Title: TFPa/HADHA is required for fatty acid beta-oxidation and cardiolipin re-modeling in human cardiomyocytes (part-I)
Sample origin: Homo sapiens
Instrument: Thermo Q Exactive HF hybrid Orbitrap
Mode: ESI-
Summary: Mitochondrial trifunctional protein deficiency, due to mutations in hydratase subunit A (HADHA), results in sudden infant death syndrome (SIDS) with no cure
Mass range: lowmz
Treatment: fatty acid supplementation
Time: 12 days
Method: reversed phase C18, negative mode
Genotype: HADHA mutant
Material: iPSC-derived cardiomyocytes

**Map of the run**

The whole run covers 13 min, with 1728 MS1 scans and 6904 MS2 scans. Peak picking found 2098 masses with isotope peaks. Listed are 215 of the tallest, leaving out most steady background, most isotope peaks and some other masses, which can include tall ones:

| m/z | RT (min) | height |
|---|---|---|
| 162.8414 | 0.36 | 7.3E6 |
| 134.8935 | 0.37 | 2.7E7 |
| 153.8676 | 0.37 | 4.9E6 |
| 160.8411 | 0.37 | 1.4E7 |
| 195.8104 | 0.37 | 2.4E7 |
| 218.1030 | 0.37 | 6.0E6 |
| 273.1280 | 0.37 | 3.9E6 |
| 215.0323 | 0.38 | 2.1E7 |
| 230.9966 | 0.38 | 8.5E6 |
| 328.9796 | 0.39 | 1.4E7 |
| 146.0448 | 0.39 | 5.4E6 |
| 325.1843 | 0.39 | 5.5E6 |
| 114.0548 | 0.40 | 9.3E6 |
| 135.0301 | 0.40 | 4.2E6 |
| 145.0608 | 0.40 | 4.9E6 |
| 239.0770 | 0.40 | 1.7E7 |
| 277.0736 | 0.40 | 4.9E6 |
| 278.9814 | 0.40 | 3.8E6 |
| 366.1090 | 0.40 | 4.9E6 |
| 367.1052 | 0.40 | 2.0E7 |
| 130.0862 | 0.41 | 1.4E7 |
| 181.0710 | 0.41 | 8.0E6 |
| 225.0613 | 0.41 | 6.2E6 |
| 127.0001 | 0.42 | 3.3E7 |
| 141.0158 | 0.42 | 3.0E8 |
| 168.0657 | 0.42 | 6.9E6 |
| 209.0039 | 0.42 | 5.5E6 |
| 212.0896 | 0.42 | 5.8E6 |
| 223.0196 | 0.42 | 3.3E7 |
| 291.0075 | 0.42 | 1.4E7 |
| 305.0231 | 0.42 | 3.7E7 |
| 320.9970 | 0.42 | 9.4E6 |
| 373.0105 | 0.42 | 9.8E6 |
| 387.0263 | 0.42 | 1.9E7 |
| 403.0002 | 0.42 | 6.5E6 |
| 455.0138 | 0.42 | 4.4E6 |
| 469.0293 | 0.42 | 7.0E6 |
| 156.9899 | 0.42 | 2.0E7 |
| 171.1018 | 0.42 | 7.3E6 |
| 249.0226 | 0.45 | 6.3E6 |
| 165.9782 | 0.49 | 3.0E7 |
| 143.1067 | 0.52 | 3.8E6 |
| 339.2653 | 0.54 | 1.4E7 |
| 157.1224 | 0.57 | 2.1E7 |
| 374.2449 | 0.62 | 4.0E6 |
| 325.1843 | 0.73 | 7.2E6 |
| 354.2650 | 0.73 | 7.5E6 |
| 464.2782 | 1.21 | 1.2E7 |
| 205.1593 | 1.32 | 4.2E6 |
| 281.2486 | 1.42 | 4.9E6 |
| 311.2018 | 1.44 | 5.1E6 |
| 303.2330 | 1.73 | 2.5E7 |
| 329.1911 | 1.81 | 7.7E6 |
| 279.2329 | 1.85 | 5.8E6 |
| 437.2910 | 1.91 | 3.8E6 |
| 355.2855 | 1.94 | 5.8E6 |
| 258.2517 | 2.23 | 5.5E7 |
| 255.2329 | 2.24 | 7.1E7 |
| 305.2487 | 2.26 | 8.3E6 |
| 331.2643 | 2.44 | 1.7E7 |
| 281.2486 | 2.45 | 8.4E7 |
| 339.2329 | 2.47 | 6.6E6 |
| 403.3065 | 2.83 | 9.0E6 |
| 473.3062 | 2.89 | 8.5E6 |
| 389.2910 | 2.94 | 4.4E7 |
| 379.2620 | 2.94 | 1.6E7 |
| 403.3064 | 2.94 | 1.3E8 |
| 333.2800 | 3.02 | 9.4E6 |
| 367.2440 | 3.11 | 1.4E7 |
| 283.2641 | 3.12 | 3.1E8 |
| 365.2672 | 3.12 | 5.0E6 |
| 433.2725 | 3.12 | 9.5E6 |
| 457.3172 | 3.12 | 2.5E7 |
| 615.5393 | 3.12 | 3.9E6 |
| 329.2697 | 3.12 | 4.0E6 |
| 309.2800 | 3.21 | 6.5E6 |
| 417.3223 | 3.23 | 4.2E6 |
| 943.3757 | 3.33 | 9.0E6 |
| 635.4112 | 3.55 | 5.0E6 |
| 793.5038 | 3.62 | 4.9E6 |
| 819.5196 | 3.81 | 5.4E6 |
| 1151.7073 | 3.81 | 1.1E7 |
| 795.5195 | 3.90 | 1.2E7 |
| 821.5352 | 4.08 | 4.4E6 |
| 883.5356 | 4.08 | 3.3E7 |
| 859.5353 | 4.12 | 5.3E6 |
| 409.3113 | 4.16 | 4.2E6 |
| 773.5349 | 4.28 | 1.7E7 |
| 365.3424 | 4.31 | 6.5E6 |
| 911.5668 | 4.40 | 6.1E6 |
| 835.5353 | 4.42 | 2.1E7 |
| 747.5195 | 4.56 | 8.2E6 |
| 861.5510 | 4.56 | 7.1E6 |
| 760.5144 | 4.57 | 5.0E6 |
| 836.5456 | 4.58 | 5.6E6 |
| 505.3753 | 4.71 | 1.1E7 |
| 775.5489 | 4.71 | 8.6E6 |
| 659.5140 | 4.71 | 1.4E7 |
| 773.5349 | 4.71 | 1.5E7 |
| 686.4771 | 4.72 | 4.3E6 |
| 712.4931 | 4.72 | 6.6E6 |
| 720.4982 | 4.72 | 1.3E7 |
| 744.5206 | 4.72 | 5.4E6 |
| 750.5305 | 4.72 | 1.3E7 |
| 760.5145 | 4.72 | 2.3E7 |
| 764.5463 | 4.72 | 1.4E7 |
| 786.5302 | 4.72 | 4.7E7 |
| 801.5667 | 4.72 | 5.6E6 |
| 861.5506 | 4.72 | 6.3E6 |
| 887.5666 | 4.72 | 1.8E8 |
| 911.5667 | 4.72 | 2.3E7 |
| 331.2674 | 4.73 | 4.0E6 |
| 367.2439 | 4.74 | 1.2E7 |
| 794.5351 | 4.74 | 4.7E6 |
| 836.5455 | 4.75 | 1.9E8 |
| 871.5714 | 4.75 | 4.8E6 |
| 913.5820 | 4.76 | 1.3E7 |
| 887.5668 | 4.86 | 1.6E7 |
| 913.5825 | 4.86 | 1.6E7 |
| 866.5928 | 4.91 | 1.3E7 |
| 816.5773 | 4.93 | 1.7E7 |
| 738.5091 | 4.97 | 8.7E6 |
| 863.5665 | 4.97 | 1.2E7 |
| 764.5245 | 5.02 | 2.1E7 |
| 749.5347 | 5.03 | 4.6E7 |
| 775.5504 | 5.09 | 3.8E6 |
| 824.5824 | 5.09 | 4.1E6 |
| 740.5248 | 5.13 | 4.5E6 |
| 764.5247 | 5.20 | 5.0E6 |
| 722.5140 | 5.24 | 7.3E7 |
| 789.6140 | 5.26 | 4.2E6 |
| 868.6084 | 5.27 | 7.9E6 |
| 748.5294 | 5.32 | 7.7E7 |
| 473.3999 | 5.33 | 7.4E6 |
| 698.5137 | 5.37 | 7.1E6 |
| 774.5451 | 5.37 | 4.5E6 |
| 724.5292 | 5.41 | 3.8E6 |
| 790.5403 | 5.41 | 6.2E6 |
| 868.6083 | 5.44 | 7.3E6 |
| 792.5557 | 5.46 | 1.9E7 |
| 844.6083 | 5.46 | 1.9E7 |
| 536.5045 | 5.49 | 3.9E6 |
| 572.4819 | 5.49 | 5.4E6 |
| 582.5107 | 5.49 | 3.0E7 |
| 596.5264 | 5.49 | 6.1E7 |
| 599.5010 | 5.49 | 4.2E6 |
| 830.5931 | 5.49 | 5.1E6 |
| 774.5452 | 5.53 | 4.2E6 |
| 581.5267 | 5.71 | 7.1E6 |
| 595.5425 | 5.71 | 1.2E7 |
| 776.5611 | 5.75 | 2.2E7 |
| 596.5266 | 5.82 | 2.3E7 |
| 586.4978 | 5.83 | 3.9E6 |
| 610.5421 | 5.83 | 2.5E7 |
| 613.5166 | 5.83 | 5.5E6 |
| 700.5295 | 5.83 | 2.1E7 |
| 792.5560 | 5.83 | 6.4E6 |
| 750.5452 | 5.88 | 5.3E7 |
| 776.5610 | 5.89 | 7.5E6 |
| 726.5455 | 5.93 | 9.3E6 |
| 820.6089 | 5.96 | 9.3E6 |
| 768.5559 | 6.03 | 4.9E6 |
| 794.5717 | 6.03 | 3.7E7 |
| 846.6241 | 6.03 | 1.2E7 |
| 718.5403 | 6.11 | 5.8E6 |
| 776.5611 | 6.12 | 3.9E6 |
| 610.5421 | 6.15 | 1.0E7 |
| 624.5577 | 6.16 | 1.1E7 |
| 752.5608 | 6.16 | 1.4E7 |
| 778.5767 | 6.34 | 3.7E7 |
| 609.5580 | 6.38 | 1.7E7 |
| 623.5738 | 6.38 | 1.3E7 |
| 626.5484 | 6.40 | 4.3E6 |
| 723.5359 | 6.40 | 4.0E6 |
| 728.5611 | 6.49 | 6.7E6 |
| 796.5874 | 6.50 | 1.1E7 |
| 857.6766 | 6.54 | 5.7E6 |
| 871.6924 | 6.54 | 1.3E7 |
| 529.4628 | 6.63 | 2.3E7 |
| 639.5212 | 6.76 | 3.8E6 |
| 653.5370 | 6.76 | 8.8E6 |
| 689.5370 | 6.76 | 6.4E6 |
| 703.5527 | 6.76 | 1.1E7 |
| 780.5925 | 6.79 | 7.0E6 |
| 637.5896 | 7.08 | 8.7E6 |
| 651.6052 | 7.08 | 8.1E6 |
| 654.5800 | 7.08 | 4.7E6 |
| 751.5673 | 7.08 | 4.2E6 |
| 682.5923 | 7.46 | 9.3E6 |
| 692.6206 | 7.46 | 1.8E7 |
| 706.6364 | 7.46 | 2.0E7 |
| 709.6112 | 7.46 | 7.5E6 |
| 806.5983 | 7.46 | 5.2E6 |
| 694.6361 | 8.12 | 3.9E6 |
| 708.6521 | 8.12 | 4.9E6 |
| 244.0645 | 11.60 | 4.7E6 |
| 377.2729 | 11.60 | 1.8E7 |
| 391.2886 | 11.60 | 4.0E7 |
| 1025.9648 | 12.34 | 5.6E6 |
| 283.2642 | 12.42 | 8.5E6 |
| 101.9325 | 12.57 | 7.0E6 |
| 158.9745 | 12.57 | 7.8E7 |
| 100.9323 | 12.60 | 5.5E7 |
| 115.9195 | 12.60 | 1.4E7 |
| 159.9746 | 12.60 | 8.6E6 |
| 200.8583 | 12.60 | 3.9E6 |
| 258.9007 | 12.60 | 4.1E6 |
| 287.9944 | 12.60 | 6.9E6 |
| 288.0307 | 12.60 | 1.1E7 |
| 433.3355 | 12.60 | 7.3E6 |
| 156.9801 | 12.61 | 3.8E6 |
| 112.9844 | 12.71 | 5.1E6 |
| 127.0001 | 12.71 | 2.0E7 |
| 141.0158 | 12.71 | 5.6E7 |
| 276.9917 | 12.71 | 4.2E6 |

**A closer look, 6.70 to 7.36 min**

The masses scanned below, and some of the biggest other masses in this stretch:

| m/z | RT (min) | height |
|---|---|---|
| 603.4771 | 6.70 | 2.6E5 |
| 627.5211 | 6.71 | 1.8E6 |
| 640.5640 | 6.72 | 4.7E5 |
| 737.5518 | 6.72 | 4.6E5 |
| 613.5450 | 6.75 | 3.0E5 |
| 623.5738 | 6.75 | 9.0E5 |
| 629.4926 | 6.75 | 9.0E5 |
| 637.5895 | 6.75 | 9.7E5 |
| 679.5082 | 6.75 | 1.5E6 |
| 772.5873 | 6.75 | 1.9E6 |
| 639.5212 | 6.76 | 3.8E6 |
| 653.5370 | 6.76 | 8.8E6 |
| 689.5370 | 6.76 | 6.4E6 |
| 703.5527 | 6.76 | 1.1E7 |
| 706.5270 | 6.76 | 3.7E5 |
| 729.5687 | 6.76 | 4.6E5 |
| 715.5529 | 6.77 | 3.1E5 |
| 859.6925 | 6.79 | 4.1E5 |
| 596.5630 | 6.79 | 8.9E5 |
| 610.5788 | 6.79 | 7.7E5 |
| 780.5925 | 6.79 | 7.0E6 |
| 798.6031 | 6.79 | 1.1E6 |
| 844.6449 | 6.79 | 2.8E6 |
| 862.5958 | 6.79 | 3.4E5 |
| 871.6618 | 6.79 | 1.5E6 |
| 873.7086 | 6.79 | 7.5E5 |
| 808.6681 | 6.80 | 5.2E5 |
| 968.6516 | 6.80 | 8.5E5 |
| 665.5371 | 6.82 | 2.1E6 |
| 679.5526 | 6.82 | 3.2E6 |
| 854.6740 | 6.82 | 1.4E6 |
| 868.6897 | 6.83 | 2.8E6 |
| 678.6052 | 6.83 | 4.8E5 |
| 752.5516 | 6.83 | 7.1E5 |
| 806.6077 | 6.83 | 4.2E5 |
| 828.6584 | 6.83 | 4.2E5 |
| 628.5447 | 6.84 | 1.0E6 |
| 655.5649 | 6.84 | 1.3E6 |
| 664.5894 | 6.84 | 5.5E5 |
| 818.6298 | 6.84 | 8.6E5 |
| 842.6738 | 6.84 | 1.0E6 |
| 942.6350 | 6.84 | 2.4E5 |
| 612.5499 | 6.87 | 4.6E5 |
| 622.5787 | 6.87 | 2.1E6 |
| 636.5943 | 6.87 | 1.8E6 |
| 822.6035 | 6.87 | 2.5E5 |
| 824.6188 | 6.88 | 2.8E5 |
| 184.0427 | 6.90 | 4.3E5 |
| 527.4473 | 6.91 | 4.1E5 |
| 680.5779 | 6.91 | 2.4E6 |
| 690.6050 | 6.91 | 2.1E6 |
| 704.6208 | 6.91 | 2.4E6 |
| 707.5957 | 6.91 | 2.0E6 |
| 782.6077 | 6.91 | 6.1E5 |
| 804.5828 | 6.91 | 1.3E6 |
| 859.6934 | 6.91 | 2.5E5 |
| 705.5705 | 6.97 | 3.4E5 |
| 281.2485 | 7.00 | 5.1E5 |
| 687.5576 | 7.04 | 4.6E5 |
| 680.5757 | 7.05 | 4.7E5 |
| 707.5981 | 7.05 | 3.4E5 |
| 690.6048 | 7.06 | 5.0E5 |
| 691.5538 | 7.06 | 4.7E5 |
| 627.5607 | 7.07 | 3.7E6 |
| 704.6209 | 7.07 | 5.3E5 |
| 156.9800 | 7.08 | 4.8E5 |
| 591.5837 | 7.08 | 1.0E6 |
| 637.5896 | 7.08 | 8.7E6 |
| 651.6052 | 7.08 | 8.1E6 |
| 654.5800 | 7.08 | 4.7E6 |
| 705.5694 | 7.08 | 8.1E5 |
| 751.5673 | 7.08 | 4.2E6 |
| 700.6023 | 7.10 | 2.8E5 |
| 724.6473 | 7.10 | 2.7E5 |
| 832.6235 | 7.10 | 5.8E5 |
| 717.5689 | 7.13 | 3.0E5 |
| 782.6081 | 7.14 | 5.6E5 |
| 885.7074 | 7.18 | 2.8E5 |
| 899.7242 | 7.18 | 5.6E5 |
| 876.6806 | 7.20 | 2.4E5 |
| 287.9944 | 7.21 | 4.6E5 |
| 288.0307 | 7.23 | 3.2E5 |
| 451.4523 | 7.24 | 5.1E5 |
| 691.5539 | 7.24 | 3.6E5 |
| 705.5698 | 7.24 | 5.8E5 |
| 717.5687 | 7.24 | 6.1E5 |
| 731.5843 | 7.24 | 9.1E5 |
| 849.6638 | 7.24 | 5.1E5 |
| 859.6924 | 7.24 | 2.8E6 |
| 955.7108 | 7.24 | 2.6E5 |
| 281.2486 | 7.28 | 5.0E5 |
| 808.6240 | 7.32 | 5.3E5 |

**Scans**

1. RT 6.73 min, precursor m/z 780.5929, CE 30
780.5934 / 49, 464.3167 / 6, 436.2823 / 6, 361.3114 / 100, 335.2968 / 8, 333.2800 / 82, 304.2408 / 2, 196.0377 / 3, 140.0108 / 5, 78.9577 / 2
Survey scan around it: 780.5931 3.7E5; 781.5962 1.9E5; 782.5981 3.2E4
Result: A weak lead: PE O-40:4, C45H84NO7P, [M-H]-.
Peak assignments:
  780.5934 C45H83NO7P- precursor
  436.2823 C21H43NO6P-
  361.3114 C24H41O2-
  333.2800 C22H37O2-
  140.0108 C2H7NO4P-

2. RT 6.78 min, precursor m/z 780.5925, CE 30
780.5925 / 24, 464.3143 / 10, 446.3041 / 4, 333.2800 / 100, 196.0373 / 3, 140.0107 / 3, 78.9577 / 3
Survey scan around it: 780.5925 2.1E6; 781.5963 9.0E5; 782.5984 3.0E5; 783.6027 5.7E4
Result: Ion C45H83NO7P-, likely [M-H]- of C45H84NO7P; structure open. Likely class: Glycerophospholipids.
Peak assignments:
  780.5925 C45H83NO7P- precursor
  464.3143 C23H47NO6P-
  333.2800 C22H37O2-

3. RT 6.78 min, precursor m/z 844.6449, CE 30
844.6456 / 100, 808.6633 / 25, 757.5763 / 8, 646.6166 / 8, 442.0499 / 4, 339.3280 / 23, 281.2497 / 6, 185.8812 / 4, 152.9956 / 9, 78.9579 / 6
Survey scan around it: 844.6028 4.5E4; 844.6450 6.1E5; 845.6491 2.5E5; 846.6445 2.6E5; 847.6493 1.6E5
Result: Tentative composition C47H91NO9P-. This spectrum alone may not be enough to confirm it.

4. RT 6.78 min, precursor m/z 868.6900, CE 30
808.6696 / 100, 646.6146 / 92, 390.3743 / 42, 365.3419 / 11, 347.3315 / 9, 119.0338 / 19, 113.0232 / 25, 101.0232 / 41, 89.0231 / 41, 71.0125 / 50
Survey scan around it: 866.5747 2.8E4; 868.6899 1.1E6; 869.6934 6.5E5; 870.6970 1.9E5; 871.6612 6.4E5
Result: Ion formula C50H94NO10-; adduct and structure open.

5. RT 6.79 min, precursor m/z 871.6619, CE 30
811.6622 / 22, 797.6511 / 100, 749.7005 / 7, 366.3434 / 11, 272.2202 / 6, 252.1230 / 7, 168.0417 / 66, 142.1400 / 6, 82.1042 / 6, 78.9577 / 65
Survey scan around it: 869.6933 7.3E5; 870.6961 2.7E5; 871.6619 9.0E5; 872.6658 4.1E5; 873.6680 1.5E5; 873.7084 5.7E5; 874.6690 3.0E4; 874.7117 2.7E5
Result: No confident match or formula.

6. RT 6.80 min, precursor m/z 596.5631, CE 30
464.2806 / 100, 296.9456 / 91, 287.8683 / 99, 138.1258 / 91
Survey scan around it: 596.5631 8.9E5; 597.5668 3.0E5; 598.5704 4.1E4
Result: Tentative composition C37H74NO4-. Much of the strong signal is not assigned to this ion.

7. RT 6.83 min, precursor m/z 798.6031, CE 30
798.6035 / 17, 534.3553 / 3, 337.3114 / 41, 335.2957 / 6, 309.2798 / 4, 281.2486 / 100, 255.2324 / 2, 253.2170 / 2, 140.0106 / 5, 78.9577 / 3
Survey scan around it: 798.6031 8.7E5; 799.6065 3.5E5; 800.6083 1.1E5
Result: Lipid: PE 18:1_22:1 (C45H86NO8P, [M-H]-).
Peak assignments:
  798.6035 C45H85NO8P- precursor
  337.3114 C22H41O2-
  335.2957 C22H39O2-
  281.2486 C18H33O2-

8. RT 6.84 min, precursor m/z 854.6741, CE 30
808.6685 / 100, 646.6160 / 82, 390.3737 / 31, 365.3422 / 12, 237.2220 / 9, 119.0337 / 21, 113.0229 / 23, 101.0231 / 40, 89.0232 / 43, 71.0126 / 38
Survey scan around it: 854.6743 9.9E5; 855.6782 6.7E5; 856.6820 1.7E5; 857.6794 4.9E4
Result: Elutes with scan 4, and the two masses fit one molecule, C48H91NO8, as [M+CH3COO]- there and [M+HCOO]- here. That would make the ion C49H92NO10-.
Peak assignments:
  808.6685 C48H90NO8- (CH2O2 lost)
  646.6160 C42H80NO3-
  390.3737 C26H48NO-
  365.3422 C24H45O2-
  237.2220 C16H29O-

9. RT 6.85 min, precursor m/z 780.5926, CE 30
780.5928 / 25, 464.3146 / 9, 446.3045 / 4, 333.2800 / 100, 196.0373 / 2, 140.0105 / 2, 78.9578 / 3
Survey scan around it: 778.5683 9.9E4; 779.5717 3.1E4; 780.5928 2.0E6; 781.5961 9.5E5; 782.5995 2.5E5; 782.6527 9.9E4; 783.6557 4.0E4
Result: Ion C45H83NO7P-, likely [M-H]- of C45H84NO7P; structure open. Likely class: Glycerophospholipids.
Peak assignments:
  780.5928 C45H83NO7P- precursor
  464.3146 C23H47NO6P-
  333.2800 C22H37O2-

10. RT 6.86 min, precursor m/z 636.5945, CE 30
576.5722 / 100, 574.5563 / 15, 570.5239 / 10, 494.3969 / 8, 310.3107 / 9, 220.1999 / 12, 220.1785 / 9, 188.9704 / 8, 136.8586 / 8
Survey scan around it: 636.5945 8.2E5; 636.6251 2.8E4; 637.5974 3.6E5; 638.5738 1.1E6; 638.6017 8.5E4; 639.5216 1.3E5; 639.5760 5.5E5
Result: Ion C40H78NO4-, likely [M+CH3COO]- of C38H75NO2; structure open.
Peak assignments:
  576.5722 C38H74NO2- (C2H4O2 lost)
  574.5563 C38H72NO2- (C2H6O2 lost)
  570.5239 C38H68NO2-
  310.3107 C20H40NO-
Chance of each structure for C38H75NO2 [M+CH3COO]-:
  20% N-[(E,2R)-1-hydroxyoctadec-4-en-2-yl]icosanamide, CCCCCCCCCCCCCC=CCC(CO)NC(=O)CCCCCCCCCCCCCCCCCCC
  80% other

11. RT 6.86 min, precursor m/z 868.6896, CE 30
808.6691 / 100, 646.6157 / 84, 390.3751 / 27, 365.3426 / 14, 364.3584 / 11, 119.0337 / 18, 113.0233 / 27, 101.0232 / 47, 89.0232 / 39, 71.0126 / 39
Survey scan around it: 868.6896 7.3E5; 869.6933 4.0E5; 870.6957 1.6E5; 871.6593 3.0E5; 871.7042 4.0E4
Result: Ion C50H94NO10-, likely [M+CH3COO]- of C48H91NO8; structure open. Likely class: Sphingolipids.
Peak assignments:
  808.6691 C48H90NO8- (C2H4O2 lost)
  646.6157 C42H80NO3-
  390.3751 C26H48NO-
  365.3426 C24H45O2-
  364.3584 C24H46NO-

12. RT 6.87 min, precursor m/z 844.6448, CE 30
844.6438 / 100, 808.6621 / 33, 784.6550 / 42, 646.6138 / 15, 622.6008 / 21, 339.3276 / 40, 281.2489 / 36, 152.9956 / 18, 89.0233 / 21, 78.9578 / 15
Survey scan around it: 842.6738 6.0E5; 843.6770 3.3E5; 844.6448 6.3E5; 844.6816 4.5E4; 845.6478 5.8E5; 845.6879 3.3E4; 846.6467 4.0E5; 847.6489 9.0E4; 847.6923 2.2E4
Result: Tentative composition C47H91NO9P-. This spectrum alone may not be enough to confirm it.

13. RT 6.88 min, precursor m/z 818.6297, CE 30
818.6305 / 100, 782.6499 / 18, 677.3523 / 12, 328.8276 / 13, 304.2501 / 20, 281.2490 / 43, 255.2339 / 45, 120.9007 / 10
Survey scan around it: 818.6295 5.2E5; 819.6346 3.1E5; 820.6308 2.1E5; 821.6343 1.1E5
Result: Tentative composition C45H89NO9P-. A better scan would help confirm this.

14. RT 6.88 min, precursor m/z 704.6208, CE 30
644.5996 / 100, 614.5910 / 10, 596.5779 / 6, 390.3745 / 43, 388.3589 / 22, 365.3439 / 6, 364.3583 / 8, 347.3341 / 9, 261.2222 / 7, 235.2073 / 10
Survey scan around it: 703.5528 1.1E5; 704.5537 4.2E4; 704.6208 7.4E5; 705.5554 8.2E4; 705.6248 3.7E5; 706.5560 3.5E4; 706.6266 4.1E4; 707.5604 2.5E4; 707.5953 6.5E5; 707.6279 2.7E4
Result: A weak lead: Cer 42:3;O2, C42H79NO3, [M+CH3COO]-.
Peak assignments:
  644.5996 C42H78NO3- (C2H4O2 lost)
  596.5779 C41H74NO- (C3H8O4 lost)
  390.3745 C26H48NO-
  388.3589 C26H46NO-
  364.3583 C24H46NO-
  261.2222 C18H29O-
  235.2073 C16H27O-

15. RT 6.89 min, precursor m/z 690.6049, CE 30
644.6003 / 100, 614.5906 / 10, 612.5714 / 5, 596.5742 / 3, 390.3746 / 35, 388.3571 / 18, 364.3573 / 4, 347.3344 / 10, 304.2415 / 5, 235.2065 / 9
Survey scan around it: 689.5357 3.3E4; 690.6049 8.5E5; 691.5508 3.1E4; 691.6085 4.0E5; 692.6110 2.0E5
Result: Comes out with scan 14, and together they fit one molecule, C42H79NO3, as [M+CH3COO]- there and [M+HCOO]- here. The ion is then C43H80NO5-.
Peak assignments:
  644.6003 C42H78NO3- (CH2O2 lost)
  612.5714 C41H74NO2- (C2H6O3 lost)
  390.3746 C26H48NO-
  235.2065 C16H27O-

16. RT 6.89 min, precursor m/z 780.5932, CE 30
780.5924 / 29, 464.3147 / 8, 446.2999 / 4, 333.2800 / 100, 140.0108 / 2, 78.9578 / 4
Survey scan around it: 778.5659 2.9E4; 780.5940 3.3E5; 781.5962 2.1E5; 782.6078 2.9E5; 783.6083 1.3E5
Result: Ion C45H83NO7P-, likely [M-H]- of C45H84NO7P; structure open. Likely class: Glycerophospholipids.
Peak assignments:
  780.5924 C45H83NO7P- precursor
  464.3147 C23H47NO6P-
  333.2800 C22H37O2-

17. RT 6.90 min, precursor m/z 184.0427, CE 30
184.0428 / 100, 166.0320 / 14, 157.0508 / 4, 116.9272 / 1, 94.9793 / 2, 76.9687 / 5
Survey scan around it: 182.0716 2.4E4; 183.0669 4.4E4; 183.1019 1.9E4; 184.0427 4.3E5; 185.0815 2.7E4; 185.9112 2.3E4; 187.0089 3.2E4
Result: Losses from the precursor: H2O to 166.0320.

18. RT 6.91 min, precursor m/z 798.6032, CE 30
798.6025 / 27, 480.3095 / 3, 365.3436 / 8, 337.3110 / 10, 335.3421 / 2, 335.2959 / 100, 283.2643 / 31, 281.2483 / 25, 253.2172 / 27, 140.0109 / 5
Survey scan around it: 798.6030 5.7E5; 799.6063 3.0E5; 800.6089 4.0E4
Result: Level 3: PE 18:0_22:2 | C45H86NO8P | [M-H]-.
Peak assignments:
  798.6025 C45H85NO8P- precursor
  337.3110 C22H41O2-
  335.2959 C22H39O2-
  283.2643 C18H35O2-
  281.2483 C18H33O2-
  253.2172 C16H29O2-
  140.0109 C2H7NO4P-

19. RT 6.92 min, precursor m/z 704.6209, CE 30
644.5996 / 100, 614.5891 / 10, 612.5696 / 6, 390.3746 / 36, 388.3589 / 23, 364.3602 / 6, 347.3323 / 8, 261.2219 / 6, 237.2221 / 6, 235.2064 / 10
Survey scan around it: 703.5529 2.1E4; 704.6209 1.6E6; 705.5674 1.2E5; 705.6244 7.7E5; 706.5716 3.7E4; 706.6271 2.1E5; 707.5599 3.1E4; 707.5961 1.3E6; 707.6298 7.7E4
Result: A weak lead: Cer 42:3;O2, C42H79NO3, [M+CH3COO]-.
Peak assignments:
  644.5996 C42H78NO3- (C2H4O2 lost)
  614.5891 C41H76NO2- (C3H6O3 lost)
  390.3746 C26H48NO-
  388.3589 C26H46NO-
  347.3323 C24H43O-
  261.2219 C18H29O-
  237.2221 C16H29O-
  235.2064 C16H27O-

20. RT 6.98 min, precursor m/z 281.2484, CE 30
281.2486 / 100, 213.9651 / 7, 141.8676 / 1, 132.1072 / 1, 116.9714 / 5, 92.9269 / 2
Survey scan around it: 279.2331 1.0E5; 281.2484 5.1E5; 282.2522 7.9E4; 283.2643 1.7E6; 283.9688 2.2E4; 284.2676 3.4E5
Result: Reads as inorganic or metal-containing ion. A better scan would help confirm this.

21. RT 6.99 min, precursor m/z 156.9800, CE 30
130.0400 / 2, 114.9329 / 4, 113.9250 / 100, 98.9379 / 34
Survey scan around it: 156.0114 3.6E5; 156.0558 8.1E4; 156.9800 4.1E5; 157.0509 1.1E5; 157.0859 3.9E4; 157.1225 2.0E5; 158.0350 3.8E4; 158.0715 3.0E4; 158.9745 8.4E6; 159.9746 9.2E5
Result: Reads as inorganic or metal-containing ion. The spectrum may be mixed.

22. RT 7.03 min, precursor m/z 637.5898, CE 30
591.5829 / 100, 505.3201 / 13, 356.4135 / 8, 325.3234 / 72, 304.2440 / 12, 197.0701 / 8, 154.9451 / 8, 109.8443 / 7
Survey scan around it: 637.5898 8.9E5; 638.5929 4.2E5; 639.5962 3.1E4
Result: Ion formula C39H77N2O4-; adduct and structure open.
Peak assignments:
  591.5829 C38H75N2O2- (CH2O2 lost)

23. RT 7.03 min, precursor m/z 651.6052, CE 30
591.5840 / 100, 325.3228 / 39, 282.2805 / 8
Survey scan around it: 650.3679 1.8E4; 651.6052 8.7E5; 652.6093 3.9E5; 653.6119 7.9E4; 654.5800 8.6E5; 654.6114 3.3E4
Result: Comes out with scan 22, and the two masses fit one molecule, C38H76N2O2, as [M+HCOO]- there and [M+CH3COO]- here. That would make the ion C40H79N2O4-.
Peak assignments:
  591.5840 C38H75N2O2- (C2H4O2 lost)
  325.3228 C20H41N2O-
  282.2805 C18H36NO-
Chance of each structure for C38H76N2O2 [M+CH3COO]-:
  46% CCCCCCCCCCCCCCCCCC(=O)NCCNC(=O)CCCCCCCCCCCCCCCCC
  4% CCCCCCCCCCCCCCCC(C)C(=O)NCCNC(=O)C(C)CCCCCCCCCCCCCCC
  50% other

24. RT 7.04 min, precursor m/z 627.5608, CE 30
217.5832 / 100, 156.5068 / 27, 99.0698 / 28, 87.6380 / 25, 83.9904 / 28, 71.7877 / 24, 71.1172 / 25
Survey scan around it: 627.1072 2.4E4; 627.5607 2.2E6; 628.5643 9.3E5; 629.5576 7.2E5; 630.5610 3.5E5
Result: Comes out with scan 23, and together they fit one molecule, C38H76N2O2, as [M+CH3COO]- there and [M+Cl]- here. The ion is then C38H76ClN2O2-.

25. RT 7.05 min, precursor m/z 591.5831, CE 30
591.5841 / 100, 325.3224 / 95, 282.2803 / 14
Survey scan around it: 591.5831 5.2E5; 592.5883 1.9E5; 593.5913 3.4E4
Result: Comes out with scan 23, and the two masses fit one molecule, C38H76N2O2, as [M+CH3COO]- there and [M-H]- here. The ion is then C38H75N2O2-.
Peak assignments:
  591.5841 C38H75N2O2- precursor
  325.3224 C20H41N2O-
  282.2803 C18H36NO-
Chance of each structure for C38H76N2O2 [M-H]-:
  46% CCCCCCCCCCCCCCCCCC(=O)NCCNC(=O)CCCCCCCCCCCCCCCCC
  54% other

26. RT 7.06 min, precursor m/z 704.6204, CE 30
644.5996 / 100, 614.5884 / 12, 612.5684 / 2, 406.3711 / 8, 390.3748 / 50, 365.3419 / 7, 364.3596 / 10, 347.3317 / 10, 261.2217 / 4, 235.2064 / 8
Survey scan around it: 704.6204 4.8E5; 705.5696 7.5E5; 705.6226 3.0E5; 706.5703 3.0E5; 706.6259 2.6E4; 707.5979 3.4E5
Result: A weak lead: Cer 42:3;O2, C42H79NO3, [M+CH3COO]-.
Peak assignments:
  644.5996 C42H78NO3- (C2H4O2 lost)
  614.5884 C41H76NO2- (C3H6O3 lost)
  390.3748 C26H48NO-
  365.3419 C24H45O2-
  347.3317 C24H43O-
  235.2064 C16H27O-

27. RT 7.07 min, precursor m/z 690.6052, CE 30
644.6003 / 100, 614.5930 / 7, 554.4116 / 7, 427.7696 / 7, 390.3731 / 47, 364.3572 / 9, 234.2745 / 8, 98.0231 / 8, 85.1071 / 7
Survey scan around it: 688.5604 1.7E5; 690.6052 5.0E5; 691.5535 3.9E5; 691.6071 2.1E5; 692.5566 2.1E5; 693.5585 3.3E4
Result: Comes out with scan 26, and the two masses fit one molecule, C42H79NO3, as [M+CH3COO]- there and [M+HCOO]- here. The ion is then C43H80NO5-.
Peak assignments:
  644.6003 C42H78NO3- (CH2O2 lost)
  390.3731 C26H48NO-

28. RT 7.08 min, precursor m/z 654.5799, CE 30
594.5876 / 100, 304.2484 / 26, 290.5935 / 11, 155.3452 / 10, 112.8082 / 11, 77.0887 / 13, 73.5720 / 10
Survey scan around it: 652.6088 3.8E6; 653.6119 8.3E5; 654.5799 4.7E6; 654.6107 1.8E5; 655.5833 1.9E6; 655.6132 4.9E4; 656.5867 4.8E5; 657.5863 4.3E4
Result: Comes out with scan 23, and together they fit one molecule, C38H76N2O2, as [M+CH3COO]- there and [M+NO3]- here. Going by this scan only: Reads as inorganic or metal-containing ion. A better scan would help confirm this.

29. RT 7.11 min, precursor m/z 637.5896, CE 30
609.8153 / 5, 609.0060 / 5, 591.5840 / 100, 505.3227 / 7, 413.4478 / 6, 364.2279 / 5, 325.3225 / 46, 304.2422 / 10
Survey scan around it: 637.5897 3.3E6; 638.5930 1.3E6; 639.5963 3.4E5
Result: Comes out with scan 23, and together they fit one molecule, C38H76N2O2, as [M+CH3COO]- there and [M+HCOO]- here. That would make the ion C39H77N2O4-.
Peak assignments:
  591.5840 C38H75N2O2- (CH2O2 lost)
  413.4478 C26H57N2O-
  325.3225 C20H41N2O-

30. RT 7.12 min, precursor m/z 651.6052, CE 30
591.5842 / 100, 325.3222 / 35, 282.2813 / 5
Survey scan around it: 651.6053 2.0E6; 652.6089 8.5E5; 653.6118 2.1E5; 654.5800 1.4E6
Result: Comes out with scan 22, and the two masses fit one molecule, C38H76N2O2, as [M+HCOO]- there and [M+CH3COO]- here. So this ion is probably C40H79N2O4-.
Peak assignments:
  591.5842 C38H75N2O2- (C2H4O2 lost)
  325.3222 C20H41N2O-
Chance of each structure for C38H76N2O2 [M+CH3COO]-:
  46% CCCCCCCCCCCCCCCCCC(=O)NCCNC(=O)CCCCCCCCCCCCCCCCC
  4% CCCCCCCCCCCCCCCC(C)C(=O)NCCNC(=O)C(C)CCCCCCCCCCCCCCC
  50% other

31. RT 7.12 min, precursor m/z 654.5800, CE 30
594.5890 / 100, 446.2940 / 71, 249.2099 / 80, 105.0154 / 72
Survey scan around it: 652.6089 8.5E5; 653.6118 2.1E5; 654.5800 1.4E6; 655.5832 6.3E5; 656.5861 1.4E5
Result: Comes out with scan 23, and together they fit one molecule, C38H76N2O2, as [M+CH3COO]- there and [M+NO3]- here. From this scan alone: Reads as inorganic or metal-containing ion. A better scan would help confirm this.

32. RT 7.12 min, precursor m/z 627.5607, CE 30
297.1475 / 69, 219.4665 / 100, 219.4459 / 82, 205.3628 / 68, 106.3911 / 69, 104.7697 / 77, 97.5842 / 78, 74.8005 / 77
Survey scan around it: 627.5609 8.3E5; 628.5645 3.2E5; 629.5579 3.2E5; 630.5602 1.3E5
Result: Elutes with scan 23, and the two masses fit one molecule, C38H76N2O2, as [M+CH3COO]- there and [M+Cl]- here. So this ion is probably C38H76ClN2O2-.

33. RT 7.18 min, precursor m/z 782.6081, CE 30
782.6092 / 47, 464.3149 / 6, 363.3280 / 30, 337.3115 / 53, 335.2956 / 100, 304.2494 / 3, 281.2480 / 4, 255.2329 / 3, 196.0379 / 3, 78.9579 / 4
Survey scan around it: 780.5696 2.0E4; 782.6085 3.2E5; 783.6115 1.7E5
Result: Ion C45H85NO7P-, likely [M-H]- of C45H86NO7P; structure open. Likely class: Glycerophospholipids.
Peak assignments:
  782.6092 C45H85NO7P- precursor
  464.3149 C23H47NO6P-
  337.3115 C22H41O2-
  335.2956 C22H39O2-

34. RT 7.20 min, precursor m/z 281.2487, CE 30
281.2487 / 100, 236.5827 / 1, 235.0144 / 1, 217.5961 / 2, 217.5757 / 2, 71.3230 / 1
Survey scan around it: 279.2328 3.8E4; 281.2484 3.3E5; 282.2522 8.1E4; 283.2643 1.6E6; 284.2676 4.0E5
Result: Ion formula C18H33O2-; adduct and structure open. Possibly formed in the source.

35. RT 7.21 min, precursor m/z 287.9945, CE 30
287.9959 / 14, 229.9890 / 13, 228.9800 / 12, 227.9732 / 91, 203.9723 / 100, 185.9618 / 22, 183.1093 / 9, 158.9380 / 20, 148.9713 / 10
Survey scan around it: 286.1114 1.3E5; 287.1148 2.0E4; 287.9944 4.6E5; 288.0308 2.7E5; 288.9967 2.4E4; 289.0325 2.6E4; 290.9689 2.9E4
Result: Reads as inorganic or metal-containing ion.

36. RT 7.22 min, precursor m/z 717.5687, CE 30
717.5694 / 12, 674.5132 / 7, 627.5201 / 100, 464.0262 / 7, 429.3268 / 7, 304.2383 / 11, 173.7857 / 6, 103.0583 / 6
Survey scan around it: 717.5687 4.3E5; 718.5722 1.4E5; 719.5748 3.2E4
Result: Tentative composition C44H77O7-. A better scan would help confirm this.
Peak assignments:
  717.5694 C44H77O7- precursor
  627.5201 C37H71O7- (C7H6 lost)

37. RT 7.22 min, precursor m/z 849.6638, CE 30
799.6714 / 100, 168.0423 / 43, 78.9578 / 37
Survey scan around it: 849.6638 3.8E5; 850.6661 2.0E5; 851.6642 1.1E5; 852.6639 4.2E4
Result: Tentative composition C47H95ClN2O6P-. A better scan would help confirm this.

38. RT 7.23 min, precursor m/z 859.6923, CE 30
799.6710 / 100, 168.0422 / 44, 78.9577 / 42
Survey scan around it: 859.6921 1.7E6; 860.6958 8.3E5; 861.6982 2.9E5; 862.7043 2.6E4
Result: Ion C48H96N2O8P-, likely [M+HCOO]- of C47H95N2O6P; structure open.
Peak assignments:
  799.6710 C46H92N2O6P- (C2H4O2 lost)
  168.0422 C4H11NO4P-

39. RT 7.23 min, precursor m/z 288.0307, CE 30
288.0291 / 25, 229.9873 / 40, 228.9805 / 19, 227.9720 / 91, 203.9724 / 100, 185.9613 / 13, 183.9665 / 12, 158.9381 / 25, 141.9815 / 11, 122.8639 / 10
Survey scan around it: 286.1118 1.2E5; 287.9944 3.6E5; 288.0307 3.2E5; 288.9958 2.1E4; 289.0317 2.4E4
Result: Reads as inorganic or metal-containing ion. The spectrum may be mixed.

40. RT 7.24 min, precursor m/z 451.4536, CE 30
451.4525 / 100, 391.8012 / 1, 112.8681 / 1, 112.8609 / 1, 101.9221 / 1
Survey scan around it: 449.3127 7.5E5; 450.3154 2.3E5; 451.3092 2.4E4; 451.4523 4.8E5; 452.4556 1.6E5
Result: Tentative composition C30H59O2-. A better scan would help confirm this.

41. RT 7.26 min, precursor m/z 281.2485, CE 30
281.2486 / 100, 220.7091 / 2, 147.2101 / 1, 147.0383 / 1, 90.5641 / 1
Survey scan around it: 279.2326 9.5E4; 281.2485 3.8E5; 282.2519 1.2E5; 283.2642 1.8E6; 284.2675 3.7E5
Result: Ion formula C18H33O2-; adduct and structure open. Possibly formed in the source.

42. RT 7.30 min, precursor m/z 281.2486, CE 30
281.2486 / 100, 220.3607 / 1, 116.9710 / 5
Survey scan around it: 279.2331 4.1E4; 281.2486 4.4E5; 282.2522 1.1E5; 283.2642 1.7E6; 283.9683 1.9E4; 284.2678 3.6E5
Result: Reads as inorganic or metal-containing ion. A better scan would help confirm this.

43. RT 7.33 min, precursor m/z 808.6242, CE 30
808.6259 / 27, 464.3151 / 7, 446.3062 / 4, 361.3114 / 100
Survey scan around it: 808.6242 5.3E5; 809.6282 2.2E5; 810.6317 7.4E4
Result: A weak lead: PE O-42:4, C47H88NO7P, [M-H]-.
Peak assignments:
  808.6259 C47H87NO7P- precursor
  464.3151 C23H47NO6P-
  361.3114 C24H41O2-

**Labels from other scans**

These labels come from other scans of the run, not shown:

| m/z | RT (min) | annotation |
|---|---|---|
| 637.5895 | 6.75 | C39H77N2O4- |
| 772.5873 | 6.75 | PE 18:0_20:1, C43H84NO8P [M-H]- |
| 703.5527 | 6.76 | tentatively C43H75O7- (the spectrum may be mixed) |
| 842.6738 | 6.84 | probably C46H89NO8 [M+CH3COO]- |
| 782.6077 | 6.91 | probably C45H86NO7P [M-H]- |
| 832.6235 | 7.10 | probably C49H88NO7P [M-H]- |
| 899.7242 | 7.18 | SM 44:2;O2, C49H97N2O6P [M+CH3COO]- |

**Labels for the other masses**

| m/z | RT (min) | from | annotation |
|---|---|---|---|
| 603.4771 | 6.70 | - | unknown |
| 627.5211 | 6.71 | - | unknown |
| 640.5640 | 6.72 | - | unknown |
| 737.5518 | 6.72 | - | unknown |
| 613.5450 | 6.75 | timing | probably [M+Cl]- of the molecule that gives 637.5895 (C37H74N2O2) |
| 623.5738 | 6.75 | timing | probably [M+HCOO]- of the molecule that gives 637.5895 (C37H74N2O2) |
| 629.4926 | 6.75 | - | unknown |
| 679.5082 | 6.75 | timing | probably [M+Cl]- of the molecule that gives 703.5527 (tentatively C41H72O5) |
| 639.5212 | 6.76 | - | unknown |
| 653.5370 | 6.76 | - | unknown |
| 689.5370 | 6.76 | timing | probably [M+HCOO]- of the molecule that gives 703.5527 (tentatively C41H72O5) |
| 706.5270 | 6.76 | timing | probably [M+NO3]- of the molecule that gives 703.5527 (tentatively C41H72O5) |
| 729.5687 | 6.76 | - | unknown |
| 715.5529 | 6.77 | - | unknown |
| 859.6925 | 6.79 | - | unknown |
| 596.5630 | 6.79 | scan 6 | tentatively C37H74NO4- (the spectrum may be mixed) |
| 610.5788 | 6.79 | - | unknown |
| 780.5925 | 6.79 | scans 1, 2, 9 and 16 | tentatively PE O-40:4, C45H84NO7P [M-H]- |
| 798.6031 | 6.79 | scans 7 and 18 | PE 18:1_22:1, C45H86NO8P [M-H]- |
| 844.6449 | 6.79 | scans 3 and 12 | tentatively C47H91NO9P- |
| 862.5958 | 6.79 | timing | probably [M-H+CH3COONa]- of the molecule that gives 780.5925 (tentatively PE O-40:4) |
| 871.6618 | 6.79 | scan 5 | unknown |
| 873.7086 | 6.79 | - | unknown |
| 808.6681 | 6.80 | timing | probably [M-H]- of the molecule that gives 868.6897 (C48H91NO8) |
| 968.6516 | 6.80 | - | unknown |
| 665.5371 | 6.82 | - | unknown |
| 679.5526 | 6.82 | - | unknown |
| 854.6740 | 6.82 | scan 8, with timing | probably [M+HCOO]- of the molecule that gives 868.6897 (C48H91NO8) |
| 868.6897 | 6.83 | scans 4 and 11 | probably C48H91NO8 [M+CH3COO]- |
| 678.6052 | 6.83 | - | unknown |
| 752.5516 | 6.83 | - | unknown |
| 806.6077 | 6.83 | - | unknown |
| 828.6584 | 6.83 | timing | probably [M+HCOO]- of the molecule that gives 842.6738 (C46H89NO8) |
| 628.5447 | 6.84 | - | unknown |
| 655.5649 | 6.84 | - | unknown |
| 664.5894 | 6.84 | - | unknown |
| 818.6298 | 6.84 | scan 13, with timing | tentatively C45H89NO9P-, though it may just be [M+Cl]- of the molecule that gives 842.6738 (C46H89NO8) |
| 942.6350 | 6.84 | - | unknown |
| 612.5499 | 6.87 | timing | probably [M+Cl]- of the molecule that gives 636.5943 (C38H75NO2) |
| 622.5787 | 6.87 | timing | probably [M+HCOO]- of the molecule that gives 636.5943 (C38H75NO2) |
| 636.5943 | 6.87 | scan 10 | probably C38H75NO2 [M+CH3COO]- |
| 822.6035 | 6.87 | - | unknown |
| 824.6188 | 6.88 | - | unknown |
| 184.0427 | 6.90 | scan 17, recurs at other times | unknown (perhaps background, or a peak's tail) |
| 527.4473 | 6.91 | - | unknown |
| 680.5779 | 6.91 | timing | probably [M+Cl]- of the molecule that gives 704.6208 (tentatively Cer 42:3;O2) |
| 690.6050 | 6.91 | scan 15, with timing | probably [M+HCOO]- of the molecule that gives 704.6208 (tentatively Cer 42:3;O2) |
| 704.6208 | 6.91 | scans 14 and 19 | tentatively Cer 42:3;O2, C42H79NO3 [M+CH3COO]- |
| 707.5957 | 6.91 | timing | probably [M+NO3]- of the molecule that gives 704.6208 (tentatively Cer 42:3;O2) |
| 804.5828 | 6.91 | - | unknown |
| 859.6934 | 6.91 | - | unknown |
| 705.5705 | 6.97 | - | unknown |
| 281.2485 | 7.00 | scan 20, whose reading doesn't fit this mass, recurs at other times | unknown (perhaps background, or a peak's tail) |
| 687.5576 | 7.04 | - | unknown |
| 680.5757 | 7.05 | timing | probably [M+Cl]- of the molecule that gives 704.6209 (tentatively Cer 42:3;O2) |
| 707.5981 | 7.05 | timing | probably [M+NO3]- of the molecule that gives 704.6209 (tentatively Cer 42:3;O2) |
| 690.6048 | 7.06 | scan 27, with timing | probably [M+HCOO]- of the molecule that gives 704.6209 (tentatively Cer 42:3;O2) |
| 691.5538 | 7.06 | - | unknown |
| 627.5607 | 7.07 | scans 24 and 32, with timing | probably [M+Cl]- of the molecule that gives 651.6052 (C38H76N2O2) |
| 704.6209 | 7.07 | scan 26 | tentatively Cer 42:3;O2, C42H79NO3 [M+CH3COO]- |
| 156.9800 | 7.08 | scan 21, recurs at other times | probably an inorganic or metal-containing ion (perhaps background, or a peak's tail) |
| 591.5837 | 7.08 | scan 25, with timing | probably [M-H]- of the molecule that gives 651.6052 (C38H76N2O2) |
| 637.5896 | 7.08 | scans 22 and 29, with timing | probably [M+HCOO]- of the molecule that gives 651.6052 (C38H76N2O2) |
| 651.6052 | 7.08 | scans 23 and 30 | probably C38H76N2O2 [M+CH3COO]- |
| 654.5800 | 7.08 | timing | probably [M+NO3]- of the molecule that gives 651.6052 (C38H76N2O2) |
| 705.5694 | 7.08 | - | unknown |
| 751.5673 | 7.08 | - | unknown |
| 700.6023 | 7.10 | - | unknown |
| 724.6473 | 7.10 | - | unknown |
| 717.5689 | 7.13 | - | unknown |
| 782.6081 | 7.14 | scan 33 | probably C45H86NO7P [M-H]- |
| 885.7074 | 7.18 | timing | probably [M+HCOO]- of the molecule that gives 899.7242 (SM 44:2;O2) |
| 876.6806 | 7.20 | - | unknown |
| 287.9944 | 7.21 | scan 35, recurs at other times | probably an inorganic or metal-containing ion (perhaps background, or a peak's tail) |
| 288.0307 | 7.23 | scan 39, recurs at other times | probably an inorganic or metal-containing ion (perhaps background, or a peak's tail) |
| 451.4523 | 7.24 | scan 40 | tentatively C30H59O2- |
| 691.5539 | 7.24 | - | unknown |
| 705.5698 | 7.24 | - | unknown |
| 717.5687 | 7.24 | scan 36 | tentatively C44H77O7- |
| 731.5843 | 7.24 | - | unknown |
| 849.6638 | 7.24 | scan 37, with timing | probably [M+Cl]- of the molecule that gives 859.6924 (C47H95N2O6P) |
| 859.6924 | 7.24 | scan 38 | probably C47H95N2O6P [M+HCOO]- |
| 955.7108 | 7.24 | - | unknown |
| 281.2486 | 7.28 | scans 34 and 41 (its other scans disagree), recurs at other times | probably C18H33O2- (perhaps background, or a peak's tail) |
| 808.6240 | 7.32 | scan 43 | tentatively PE O-42:4, C47H88NO7P [M-H]- |

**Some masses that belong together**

- At 6.75 min, 3 masses probably come from one molecule, C37H74N2O2: 637.5895 [M+CH3COO]-, 623.5738 [M+HCOO]- and 613.5450 [M+Cl]-.
- At 6.76 min, 4 masses probably come from one molecule, C41H72O5: 703.5527 [M+CH3COO]-, 689.5370 [M+HCOO]-, 679.5082 [M+Cl]- and 706.5270 [M+NO3]-.
- At 6.79 min, 2 masses probably come from one molecule, tentatively PE O-40:4 (C45H84NO7P): 780.5925 [M-H]- and 862.5958 [M-H+CH3COONa]-.
- At 6.83 min, 3 masses probably come from one molecule, C48H91NO8: 868.6897 [M+CH3COO]-, 808.6681 [M-H]- and 854.6740 [M+HCOO]-.
- At 6.84 min, 2 masses probably come from one molecule, C46H89NO8: 842.6738 [M+CH3COO]- and 828.6584 [M+HCOO]-.
- At 6.87 min, 3 masses probably come from one molecule, C38H75NO2: 636.5943 [M+CH3COO]-, 622.5787 [M+HCOO]- and 612.5499 [M+Cl]-.
- At 6.91 min, 4 masses probably come from one molecule, tentatively Cer 42:3;O2 (C42H79NO3): 704.6208 [M+CH3COO]-, 690.6050 [M+HCOO]-, 680.5779 [M+Cl]- and 707.5957 [M+NO3]-.
- At 7.07 min, 4 masses probably come from one molecule, tentatively Cer 42:3;O2 (C42H79NO3): 704.6209 [M+CH3COO]-, 690.6048 [M+HCOO]-, 680.5757 [M+Cl]- and 707.5981 [M+NO3]-.
- At 7.08 min, 5 masses probably come from one molecule, C38H76N2O2: 651.6052 [M+CH3COO]-, 591.5837 [M-H]-, 637.5896 [M+HCOO]-, 627.5607 [M+Cl]- and 654.5800 [M+NO3]-.
- At 7.18 min, 2 masses probably come from one molecule, SM 44:2;O2 (C49H97N2O6P): 899.7242 [M+CH3COO]- and 885.7074 [M+HCOO]-.
- At 7.24 min, 2 masses probably come from one molecule, C47H95N2O6P: 859.6924 [M+HCOO]- and 849.6638 [M+Cl]-.